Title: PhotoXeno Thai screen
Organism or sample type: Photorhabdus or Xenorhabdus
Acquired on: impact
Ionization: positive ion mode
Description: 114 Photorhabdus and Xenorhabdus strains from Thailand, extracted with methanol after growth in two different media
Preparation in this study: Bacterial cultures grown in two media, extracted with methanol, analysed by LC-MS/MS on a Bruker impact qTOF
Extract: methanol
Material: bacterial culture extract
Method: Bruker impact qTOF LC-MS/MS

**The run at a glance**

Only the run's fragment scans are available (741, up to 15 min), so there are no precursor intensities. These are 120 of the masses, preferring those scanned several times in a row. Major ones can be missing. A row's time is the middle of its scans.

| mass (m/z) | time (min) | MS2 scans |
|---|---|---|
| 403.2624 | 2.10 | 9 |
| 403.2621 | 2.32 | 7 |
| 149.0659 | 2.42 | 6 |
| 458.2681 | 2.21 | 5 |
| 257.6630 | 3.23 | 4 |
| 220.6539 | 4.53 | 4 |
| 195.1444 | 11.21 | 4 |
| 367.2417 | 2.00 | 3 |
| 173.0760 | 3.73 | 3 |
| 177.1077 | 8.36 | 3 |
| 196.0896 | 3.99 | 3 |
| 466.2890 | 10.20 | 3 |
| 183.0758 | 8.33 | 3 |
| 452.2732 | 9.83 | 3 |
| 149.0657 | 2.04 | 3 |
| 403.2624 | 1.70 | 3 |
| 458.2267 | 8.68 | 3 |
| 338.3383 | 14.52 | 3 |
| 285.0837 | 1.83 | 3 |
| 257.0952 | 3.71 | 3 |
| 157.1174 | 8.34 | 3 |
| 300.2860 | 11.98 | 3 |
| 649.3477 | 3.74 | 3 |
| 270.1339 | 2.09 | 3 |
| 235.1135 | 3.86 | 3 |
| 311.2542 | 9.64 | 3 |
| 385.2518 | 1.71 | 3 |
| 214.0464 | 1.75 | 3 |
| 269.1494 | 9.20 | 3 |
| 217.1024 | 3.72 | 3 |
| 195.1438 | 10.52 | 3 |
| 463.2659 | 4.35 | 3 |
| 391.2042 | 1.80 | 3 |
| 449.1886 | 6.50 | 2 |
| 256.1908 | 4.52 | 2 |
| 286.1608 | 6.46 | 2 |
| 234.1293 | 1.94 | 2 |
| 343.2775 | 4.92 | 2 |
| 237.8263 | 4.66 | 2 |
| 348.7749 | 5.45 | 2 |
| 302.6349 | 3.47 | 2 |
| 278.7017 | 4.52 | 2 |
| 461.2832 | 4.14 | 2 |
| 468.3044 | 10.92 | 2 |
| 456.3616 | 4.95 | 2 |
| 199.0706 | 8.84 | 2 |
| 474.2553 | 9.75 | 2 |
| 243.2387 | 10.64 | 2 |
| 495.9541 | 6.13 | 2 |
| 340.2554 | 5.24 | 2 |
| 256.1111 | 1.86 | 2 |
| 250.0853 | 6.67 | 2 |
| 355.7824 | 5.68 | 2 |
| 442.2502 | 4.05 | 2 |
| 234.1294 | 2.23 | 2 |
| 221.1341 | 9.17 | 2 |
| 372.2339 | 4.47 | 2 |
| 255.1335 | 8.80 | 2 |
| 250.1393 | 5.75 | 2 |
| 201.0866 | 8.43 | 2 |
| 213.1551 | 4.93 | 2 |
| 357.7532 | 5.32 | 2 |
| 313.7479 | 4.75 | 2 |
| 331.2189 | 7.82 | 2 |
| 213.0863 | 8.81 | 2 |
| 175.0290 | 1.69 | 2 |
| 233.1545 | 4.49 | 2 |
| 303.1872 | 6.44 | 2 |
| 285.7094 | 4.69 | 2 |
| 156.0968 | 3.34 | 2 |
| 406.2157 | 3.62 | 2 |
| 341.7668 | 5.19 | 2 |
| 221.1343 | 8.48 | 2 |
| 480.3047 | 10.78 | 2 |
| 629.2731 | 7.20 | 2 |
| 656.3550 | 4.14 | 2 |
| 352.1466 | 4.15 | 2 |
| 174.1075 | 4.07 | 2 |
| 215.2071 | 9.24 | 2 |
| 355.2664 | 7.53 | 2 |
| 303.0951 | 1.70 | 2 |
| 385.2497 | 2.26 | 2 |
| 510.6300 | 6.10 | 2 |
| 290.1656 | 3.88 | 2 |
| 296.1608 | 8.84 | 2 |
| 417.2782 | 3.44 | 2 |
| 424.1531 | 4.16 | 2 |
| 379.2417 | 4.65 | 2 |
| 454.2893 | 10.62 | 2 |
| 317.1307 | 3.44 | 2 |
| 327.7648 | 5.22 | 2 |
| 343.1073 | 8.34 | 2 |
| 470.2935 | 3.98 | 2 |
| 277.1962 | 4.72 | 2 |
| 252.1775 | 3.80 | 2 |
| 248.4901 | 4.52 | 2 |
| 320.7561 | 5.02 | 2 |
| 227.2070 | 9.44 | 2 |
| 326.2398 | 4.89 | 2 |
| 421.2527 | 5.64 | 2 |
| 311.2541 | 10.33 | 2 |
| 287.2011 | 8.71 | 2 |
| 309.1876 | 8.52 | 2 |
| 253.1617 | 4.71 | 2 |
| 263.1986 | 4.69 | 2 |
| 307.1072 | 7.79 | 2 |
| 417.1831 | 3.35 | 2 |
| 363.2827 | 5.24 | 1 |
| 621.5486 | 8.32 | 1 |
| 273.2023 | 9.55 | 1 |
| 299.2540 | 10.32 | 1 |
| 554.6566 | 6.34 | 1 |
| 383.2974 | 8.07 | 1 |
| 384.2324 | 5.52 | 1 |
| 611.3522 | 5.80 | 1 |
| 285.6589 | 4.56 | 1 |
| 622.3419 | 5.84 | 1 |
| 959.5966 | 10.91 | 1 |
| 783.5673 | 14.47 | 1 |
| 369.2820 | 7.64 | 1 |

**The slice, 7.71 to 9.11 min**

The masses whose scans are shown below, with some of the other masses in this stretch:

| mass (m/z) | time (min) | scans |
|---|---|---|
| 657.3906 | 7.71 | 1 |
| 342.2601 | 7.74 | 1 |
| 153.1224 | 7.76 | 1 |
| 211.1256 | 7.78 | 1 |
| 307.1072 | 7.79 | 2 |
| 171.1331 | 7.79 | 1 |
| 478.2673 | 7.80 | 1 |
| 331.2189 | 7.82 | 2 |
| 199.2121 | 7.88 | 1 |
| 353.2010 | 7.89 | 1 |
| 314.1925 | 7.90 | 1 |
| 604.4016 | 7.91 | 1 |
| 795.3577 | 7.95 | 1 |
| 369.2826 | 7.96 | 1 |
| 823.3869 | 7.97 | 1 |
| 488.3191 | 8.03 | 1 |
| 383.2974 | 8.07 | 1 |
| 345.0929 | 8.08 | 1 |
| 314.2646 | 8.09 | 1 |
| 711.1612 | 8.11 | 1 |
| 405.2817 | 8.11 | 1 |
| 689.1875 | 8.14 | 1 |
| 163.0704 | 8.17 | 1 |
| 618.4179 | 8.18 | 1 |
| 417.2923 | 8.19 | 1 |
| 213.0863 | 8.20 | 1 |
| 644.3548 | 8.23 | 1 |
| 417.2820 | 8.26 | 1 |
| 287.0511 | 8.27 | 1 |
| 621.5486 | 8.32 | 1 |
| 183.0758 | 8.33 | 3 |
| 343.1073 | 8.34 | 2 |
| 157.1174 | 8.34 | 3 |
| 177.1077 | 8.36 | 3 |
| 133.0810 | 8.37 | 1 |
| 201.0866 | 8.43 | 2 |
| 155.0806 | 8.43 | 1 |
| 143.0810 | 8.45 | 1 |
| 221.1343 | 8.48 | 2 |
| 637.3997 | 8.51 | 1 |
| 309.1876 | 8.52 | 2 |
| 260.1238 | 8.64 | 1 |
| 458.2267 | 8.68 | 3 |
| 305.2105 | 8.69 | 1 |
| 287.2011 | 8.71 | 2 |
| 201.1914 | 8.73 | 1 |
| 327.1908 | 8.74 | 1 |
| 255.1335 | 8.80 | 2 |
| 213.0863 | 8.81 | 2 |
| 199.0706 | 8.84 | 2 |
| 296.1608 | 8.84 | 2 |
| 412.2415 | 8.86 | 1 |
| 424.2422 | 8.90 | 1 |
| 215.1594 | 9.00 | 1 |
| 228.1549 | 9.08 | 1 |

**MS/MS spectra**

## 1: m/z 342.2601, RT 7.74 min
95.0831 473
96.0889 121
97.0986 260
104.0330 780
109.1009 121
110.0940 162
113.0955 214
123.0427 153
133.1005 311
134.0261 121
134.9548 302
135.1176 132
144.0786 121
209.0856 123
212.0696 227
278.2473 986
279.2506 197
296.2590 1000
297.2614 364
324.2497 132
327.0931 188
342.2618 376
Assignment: Composition C19H36NO4+; not identified further. Estimated probability 0.99.
Peaks: m/z 95.0831 C7H11+ | m/z 104.0330 C3H6NO3+ | m/z 109.1009 C8H13+ | m/z 110.0940 C7H12N+ | m/z 113.0955 C7H13O+ | m/z 123.0427 C7H7O2+ | m/z 133.1005 C10H13+ | m/z 135.1176 C10H15+ | m/z 144.0786 C10H10N+ | m/z 278.2473 C18H32NO+ loss of CH2O2 + H2O | m/z 296.2590 C18H34NO2+ loss of CH2O2 | m/z 324.2497 C19H34NO3+ loss of H2O | m/z 342.2618 C19H36NO4+ precursor

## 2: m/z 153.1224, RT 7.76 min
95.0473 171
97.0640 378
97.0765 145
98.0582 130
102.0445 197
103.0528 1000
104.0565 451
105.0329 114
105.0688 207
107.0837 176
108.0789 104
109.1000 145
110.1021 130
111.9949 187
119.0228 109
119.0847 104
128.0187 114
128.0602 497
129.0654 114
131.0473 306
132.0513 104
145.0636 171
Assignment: Unknown.

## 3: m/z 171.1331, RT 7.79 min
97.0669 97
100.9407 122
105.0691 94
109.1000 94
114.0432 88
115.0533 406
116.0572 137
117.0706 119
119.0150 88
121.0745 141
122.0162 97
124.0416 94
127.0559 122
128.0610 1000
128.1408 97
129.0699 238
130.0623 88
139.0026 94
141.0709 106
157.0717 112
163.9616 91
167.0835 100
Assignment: Unknown.

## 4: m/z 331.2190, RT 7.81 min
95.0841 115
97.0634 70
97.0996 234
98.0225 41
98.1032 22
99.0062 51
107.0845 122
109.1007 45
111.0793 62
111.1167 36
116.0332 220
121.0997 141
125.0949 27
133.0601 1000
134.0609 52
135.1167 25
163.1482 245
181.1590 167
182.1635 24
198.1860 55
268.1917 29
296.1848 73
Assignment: C16H31N2O5+; most likely C16H30N2O5 as [M+H]+. No structure assigned. Estimated probability 0.99. Class: Carboxylic acids and derivatives.
Peaks: m/z 95.0841 C7H11+ | m/z 97.0634 C6H9O+ | m/z 97.0996 C7H13+ | m/z 98.0225 C4H4NO2+ | m/z 99.0062 C4H3O3+ | m/z 107.0845 C8H11+ | m/z 109.1007 C8H13+ | m/z 111.0793 C7H11O+ | m/z 116.0332 C4H6NO3+ | m/z 121.0997 C9H13+ | m/z 133.0601 C4H9N2O3+ | m/z 163.1482 C12H19+ | m/z 181.1590 C12H21O+ | m/z 198.1860 C12H24NO+ | m/z 296.1848 C16H26NO4+ loss of H2O + NH3

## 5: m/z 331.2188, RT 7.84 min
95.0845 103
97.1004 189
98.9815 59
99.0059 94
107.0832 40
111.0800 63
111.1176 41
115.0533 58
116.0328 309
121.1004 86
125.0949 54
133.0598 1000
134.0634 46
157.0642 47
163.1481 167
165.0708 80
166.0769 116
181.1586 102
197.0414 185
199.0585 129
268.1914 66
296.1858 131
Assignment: C16H31N2O5+; most likely C16H30N2O5 as [M+H]+. No structure assigned. Estimated probability 0.95. Class: Carboxylic acids and derivatives.
Peaks: m/z 95.0845 C7H11+ | m/z 97.1004 C7H13+ | m/z 99.0059 C4H3O3+ | m/z 107.0832 C8H11+ | m/z 111.0800 C7H11O+ | m/z 111.1176 C8H15+ | m/z 115.0533 C9H7+ | m/z 116.0328 C4H6NO3+ | m/z 121.1004 C9H13+ | m/z 125.0949 C8H13O+ | m/z 133.0598 C4H9N2O3+ | m/z 157.0642 C11H9O+ | m/z 163.1481 C12H19+ | m/z 165.0708 C13H9+ | m/z 181.1586 C12H21O+ | m/z 268.1914 C15H26NO3+ loss of CH5NO2 | m/z 296.1858 C16H26NO4+ loss of H2O + NH3

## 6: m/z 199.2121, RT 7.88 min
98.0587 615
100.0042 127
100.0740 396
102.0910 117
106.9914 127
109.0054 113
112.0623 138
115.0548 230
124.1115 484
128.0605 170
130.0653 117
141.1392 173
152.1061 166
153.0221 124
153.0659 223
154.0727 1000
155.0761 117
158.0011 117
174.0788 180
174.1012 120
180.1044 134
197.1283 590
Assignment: No annotation.

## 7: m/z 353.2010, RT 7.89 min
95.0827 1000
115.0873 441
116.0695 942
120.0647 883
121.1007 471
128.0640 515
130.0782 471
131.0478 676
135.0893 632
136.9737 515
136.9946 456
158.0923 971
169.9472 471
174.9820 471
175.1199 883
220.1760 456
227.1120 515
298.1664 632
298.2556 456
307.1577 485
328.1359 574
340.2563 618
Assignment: Comes out with scan 4, and the two masses fit one molecule, C16H30N2O5, as [M+H]+ there and [M+Na]+ here. That would make the ion C16H30N2NaO5+.
Peaks: m/z 115.0873 C5H11N2O+ | m/z 116.0695 C5H10NO2+ | m/z 120.0647 C4H10NO3+ | m/z 121.1007 C9H13+ | m/z 136.9946 C3H2N2NaO3+ | m/z 158.0923 C9H13NNa+ | m/z 298.1664 C15H24NO5+ | m/z 307.1577 C14H24N2NaO4+ loss of C2H6O

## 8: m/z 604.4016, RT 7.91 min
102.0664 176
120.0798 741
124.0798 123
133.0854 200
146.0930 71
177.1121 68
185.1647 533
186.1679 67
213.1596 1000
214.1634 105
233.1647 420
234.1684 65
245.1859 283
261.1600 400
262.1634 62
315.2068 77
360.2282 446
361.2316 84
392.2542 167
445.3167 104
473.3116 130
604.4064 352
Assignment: C32H54N5O6+; most likely C32H53N5O6 as [M+H]+. No structure assigned. Estimated probability 0.99.
Peaks: m/z 102.0664 C3H8N3O+ | m/z 120.0798 C8H10N+ | m/z 185.1647 C10H21N2O+ | m/z 213.1596 C11H21N2O2+ | m/z 233.1647 C14H21N2O+ | m/z 360.2282 C20H30N3O3+ | m/z 392.2542 C21H34N3O4+ | m/z 604.4064 C32H54N5O6+ precursor

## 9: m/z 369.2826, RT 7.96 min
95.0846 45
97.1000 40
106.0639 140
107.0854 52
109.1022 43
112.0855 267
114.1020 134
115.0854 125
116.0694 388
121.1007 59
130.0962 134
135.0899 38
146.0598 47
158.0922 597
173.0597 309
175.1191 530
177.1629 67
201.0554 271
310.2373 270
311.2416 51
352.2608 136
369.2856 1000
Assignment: C19H37N4O3+; most likely C19H36N4O3 as [M+H]+. No structure assigned. Estimated probability 0.95. Class: Carboxylic acids and derivatives.
Peaks: m/z 95.0846 C7H11+ | m/z 97.1000 C7H13+ | m/z 106.0639 C7H8N+ | m/z 107.0854 C8H11+ | m/z 109.1022 C8H13+ | m/z 112.0855 C5H10N3+ | m/z 114.1020 C5H12N3+ | m/z 115.0854 C5H11N2O+ | m/z 116.0694 C5H10NO2+ | m/z 121.1007 C9H13+ | m/z 130.0962 C5H12N3O+ | m/z 135.0899 C8H11N2+ | m/z 146.0598 C9H8NO+ | m/z 158.0922 C6H12N3O2+ | m/z 173.0597 C11H9O2+ | m/z 175.1191 C6H15N4O2+ | m/z 177.1629 C13H21+ | m/z 201.0554 C12H9O3+ | m/z 310.2373 C18H32NO3+ loss of CH5N3 | m/z 352.2608 C19H34N3O3+ loss of NH3 | m/z 369.2856 C19H37N4O3+ precursor

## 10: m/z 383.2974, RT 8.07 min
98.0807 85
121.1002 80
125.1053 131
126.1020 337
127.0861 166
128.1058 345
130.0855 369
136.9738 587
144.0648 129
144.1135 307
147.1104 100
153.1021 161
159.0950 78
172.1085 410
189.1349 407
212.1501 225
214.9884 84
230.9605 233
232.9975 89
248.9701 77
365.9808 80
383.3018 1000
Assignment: By mass alone: 147.1104 C6H15N2O2+.

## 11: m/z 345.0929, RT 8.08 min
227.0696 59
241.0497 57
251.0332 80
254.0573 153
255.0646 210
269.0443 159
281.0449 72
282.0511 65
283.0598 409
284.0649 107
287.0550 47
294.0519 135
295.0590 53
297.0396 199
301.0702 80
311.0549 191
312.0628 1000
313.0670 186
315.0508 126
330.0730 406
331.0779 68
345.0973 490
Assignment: C18H17O7+; most likely C18H16O7 as [M+H]+. No structure assigned. Estimated probability 0.99. Class: Anthracenes.
Peaks: m/z 227.0696 C14H11O3+ | m/z 241.0497 C14H9O4+ | m/z 255.0646 C15H11O4+ loss of C3H6O3 | m/z 269.0443 C15H9O5+ loss of C3H8O2 | m/z 281.0449 C16H9O5+ | m/z 283.0598 C16H11O5+ loss of C2H6O2 | m/z 287.0550 C15H11O6+ loss of C3H6O | m/z 295.0590 C17H11O5+ | m/z 297.0396 C16H9O6+ | m/z 301.0702 C16H13O6+ loss of C2H4O | m/z 311.0549 C17H11O6+ | m/z 315.0508 C16H11O7+ loss of C2H6 | m/z 345.0973 C18H17O7+ precursor

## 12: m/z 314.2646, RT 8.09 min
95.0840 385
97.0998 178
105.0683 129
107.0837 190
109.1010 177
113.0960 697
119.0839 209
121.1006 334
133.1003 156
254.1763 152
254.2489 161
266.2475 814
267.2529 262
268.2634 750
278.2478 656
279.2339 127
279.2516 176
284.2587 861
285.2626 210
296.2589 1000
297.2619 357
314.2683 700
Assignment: Composition C18H36NO3+; not identified further. Estimated probability 0.93.
Peaks: m/z 95.0840 C7H11+ | m/z 97.0998 C7H13+ | m/z 105.0683 C8H9+ | m/z 107.0837 C8H11+ | m/z 109.1010 C8H13+ | m/z 113.0960 C7H13O+ | m/z 119.0839 C9H11+ | m/z 121.1006 C9H13+ | m/z 133.1003 C10H13+ | m/z 254.2489 C16H32NO+ loss of C2H4O2 | m/z 266.2475 C17H32NO+ loss of CH4O2 | m/z 268.2634 C17H34NO+ loss of CH2O2 | m/z 278.2478 C18H32NO+ loss of 2 H2O | m/z 284.2587 C17H34NO2+ loss of CH2O | m/z 296.2589 C18H34NO2+ loss of H2O | m/z 314.2683 C18H36NO3+ precursor

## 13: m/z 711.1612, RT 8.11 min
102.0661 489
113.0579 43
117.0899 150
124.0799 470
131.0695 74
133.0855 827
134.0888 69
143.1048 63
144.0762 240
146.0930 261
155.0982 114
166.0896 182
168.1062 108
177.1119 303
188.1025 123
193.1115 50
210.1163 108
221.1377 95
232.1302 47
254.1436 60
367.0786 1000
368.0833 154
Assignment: Comes out with scan 11, and the two masses fit one molecule, C18H16O7, as [M+H]+ there and [2M+Na]+ here. The ion is then C36H32NaO14+.
Peaks: m/z 117.0899 C6H13O2+ | m/z 131.0695 C6H11O3+ | m/z 133.0855 C6H13O3+ | m/z 143.1048 C8H15O2+ | m/z 177.1119 C8H17O4+

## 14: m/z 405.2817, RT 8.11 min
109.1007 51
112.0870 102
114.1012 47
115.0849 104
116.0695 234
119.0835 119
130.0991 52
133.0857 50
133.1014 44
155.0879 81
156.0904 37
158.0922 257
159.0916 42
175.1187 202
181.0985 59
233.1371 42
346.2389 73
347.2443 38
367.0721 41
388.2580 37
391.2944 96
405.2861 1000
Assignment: C22H37N4O3+; most likely C22H36N4O3 as [M+H]+. No structure assigned. Estimated probability 0.80. Class: Carboxylic acids and derivatives.
Peaks: m/z 109.1007 C8H13+ | m/z 112.0870 C5H10N3+ | m/z 114.1012 C5H12N3+ | m/z 115.0849 C5H11N2O+ | m/z 116.0695 C5H10NO2+ | m/z 119.0835 C9H11+ | m/z 133.1014 C10H13+ | m/z 158.0922 C6H12N3O2+ | m/z 159.0916 C10H11N2+ | m/z 175.1187 C6H15N4O2+ | m/z 181.0985 C14H13+ | m/z 233.1371 C12H17N4O+ | m/z 346.2389 C21H32NO3+ loss of CH5N3 | m/z 347.2443 C19H31N4O2+ loss of C3H6O | m/z 388.2580 C22H34N3O3+ loss of NH3 | m/z 405.2861 C22H37N4O3+ precursor

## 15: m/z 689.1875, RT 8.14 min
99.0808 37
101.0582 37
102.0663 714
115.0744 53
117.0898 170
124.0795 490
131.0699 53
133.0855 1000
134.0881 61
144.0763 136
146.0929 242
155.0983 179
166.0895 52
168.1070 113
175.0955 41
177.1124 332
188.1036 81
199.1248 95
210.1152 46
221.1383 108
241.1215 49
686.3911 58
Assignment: Best ion formula, uncertain: C36H33O14+. Another ion of the same compound would help confirm this. Estimated probability 0.87.
Peaks: m/z 115.0744 C6H11O2+ | m/z 117.0898 C6H13O2+ | m/z 131.0699 C6H11O3+ | m/z 133.0855 C6H13O3+ | m/z 175.0955 C8H15O4+ | m/z 177.1124 C8H17O4+ | m/z 241.1215 C16H17O2+

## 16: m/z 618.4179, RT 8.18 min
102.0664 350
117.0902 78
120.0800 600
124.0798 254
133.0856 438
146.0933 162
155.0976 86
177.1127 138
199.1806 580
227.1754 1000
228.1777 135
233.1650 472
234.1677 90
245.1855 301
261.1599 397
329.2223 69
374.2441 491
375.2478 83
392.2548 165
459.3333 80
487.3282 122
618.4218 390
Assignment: C33H56N5O6+; most likely C33H55N5O6 as [M+H]+. No structure assigned. Estimated probability 0.98.
Peaks: m/z 102.0664 C3H8N3O+ | m/z 117.0902 C6H13O2+ | m/z 120.0800 C8H10N+ | m/z 199.1806 C11H23N2O+ | m/z 233.1650 C14H21N2O+ | m/z 245.1855 C12H25N2O3+ | m/z 374.2441 C21H32N3O3+ | m/z 392.2548 C21H34N3O4+ | m/z 618.4218 C33H56N5O6+ precursor

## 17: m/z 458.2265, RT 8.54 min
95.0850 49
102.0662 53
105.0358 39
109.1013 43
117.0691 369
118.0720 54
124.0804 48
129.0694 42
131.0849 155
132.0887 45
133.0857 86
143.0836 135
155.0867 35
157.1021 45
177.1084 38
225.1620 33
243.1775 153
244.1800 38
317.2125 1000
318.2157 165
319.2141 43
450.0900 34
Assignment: lysophosphatidylethanolamine; LPE 17:5; C22H36NO7P; [M+H]+. The chain is known only by its carbons and double bonds.
Peaks: m/z 95.0850 C7H11+ | m/z 109.1013 C8H13+ | m/z 117.0691 C9H9+ | m/z 129.0694 C10H9+ | m/z 131.0849 C10H11+ | m/z 133.0857 C6H13O3+ | m/z 143.0836 C11H11+ | m/z 157.1021 C12H13+ | m/z 317.2125 C20H29O3+

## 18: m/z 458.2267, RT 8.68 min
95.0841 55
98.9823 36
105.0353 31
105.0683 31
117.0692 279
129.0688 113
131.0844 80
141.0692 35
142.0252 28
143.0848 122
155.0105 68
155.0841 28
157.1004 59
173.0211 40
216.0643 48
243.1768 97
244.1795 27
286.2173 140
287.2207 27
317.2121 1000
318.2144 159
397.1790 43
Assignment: LPE 17:5, C22H36NO7P, [M+H]+; lysophosphatidylethanolamine by its class-specific fragments. The chain is known only by its carbons and double bonds.
Peaks: m/z 95.0841 C7H11+ | m/z 117.0692 C9H9+ | m/z 129.0688 C10H9+ | m/z 131.0844 C10H11+ | m/z 143.0848 C11H11+ | m/z 157.1004 C12H13+ | m/z 286.2173 C19H28NO+ | m/z 317.2121 C20H29O3+ | m/z 397.1790 C20H30O6P+ loss of C2H7NO

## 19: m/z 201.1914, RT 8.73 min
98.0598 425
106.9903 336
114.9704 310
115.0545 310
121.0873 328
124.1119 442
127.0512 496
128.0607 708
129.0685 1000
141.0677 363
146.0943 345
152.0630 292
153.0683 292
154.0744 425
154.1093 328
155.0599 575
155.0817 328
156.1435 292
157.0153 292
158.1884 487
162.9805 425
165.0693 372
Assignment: Not annotated.

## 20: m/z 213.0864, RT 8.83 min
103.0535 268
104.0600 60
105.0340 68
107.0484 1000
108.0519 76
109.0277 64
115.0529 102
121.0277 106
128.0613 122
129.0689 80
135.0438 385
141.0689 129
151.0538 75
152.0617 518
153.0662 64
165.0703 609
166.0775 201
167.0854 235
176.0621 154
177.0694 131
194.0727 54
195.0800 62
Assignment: Composition C14H13O2+; not identified further. Estimated probability 0.92.
Peaks: m/z 103.0535 C8H7+ | m/z 105.0340 C7H5O+ | m/z 107.0484 C7H7O+ | m/z 109.0277 C6H5O2+ | m/z 115.0529 C9H7+ loss of C5H6O2 | m/z 121.0277 C7H5O2+ loss of C7H8 | m/z 129.0689 C10H9+ loss of C4H4O2 | m/z 135.0438 C8H7O2+ loss of C6H6 | m/z 141.0689 C11H9+ loss of C3H4O2 | m/z 151.0538 C12H7+ loss of C2H6O2 | m/z 165.0703 C13H9+ loss of CH4O2 | m/z 167.0854 C13H11+ loss of CH2O2 | m/z 177.0694 C14H9+ loss of 2 H2O | m/z 195.0800 C14H11O+ loss of H2O

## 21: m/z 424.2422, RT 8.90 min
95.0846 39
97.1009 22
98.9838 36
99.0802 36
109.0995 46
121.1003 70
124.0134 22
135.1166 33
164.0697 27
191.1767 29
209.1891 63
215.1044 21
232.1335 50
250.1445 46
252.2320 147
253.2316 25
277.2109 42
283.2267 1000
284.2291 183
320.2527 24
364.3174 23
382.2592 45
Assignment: lysophosphatidylethanolamine; LPE 14:1; C19H38NO7P; [M+H]+.
Peaks: m/z 109.0995 C8H13+ | m/z 121.1003 C9H13+ | m/z 209.1891 C14H25O+ | m/z 232.1335 C14H18NO2+ | m/z 252.2320 C16H30NO+ | m/z 283.2267 C17H31O3+

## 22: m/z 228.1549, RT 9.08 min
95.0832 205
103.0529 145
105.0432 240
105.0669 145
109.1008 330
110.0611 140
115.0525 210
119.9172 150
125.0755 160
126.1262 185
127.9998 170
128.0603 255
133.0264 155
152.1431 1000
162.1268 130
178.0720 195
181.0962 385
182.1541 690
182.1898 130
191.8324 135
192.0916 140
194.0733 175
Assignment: By mass alone: 152.1431 C10H18N+.

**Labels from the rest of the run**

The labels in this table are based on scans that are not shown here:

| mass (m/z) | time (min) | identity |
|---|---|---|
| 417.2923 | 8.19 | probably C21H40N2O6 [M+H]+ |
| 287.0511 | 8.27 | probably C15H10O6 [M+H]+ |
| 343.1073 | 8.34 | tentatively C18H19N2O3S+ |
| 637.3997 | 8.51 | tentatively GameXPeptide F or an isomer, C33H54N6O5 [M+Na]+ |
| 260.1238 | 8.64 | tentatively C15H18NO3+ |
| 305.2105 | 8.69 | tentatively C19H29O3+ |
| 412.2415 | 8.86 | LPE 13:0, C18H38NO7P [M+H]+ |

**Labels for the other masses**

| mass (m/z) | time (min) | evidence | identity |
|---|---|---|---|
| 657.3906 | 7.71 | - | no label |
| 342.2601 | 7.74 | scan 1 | C19H36NO4+ |
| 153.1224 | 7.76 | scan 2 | no label |
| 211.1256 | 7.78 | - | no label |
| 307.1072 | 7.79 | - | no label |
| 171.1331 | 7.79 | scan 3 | no label |
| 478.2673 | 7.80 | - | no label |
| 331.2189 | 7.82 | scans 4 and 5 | probably C16H30N2O5 [M+H]+ |
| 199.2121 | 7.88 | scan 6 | no label |
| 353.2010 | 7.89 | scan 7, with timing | probably [M+Na]+ of the molecule that gives 331.2189 (C16H30N2O5) |
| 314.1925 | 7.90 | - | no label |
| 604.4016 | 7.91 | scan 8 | probably C32H53N5O6 [M+H]+ |
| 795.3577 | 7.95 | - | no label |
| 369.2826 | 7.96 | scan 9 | probably C19H36N4O3 [M+H]+ |
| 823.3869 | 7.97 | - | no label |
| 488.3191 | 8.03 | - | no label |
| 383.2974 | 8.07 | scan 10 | no label |
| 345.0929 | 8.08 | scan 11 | probably C18H16O7 [M+H]+ |
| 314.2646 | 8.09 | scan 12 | C18H36NO3+ |
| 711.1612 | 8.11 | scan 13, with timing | probably [2M+Na]+ of the molecule that gives 345.0929 (C18H16O7) |
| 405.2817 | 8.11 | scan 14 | probably C22H36N4O3 [M+H]+ |
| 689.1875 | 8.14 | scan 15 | tentatively C36H33O14+ |
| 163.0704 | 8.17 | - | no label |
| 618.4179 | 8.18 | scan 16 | probably C33H55N5O6 [M+H]+ |
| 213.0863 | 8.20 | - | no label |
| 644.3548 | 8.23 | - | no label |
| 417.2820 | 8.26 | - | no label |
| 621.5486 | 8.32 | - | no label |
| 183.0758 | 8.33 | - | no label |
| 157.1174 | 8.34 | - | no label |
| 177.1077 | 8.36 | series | probably an ethoxylated polymer, one of a series 44.026 Da apart in neutral mass |
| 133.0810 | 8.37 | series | probably an ethoxylated polymer, one of a series 44.026 Da apart in neutral mass |
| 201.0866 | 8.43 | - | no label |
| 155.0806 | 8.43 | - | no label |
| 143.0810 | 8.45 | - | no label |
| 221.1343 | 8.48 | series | probably an ethoxylated polymer, one of a series 44.026 Da apart in neutral mass |
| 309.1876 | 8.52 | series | probably an ethoxylated polymer, one of a series 44.026 Da apart in neutral mass |
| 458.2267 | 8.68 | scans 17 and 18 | LPE 17:5, C22H36NO7P [M+H]+ |
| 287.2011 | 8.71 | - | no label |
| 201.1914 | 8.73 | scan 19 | no label |
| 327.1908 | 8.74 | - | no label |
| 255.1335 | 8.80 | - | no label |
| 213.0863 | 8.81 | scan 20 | C14H13O2+ |
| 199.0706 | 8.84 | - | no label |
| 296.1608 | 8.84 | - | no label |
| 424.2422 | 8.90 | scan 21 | LPE 14:1, C19H38NO7P [M+H]+ |
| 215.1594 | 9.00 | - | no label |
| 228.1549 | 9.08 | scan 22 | no label |

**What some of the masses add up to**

- At 7.82 min, 2 masses probably come from one molecule, C16H30N2O5: 331.2189 [M+H]+ and 353.2010 [M+Na]+.
- At 8.08 min, 2 masses probably come from one molecule, C18H16O7: 345.0929 [M+H]+ and 711.1612 [2M+Na]+.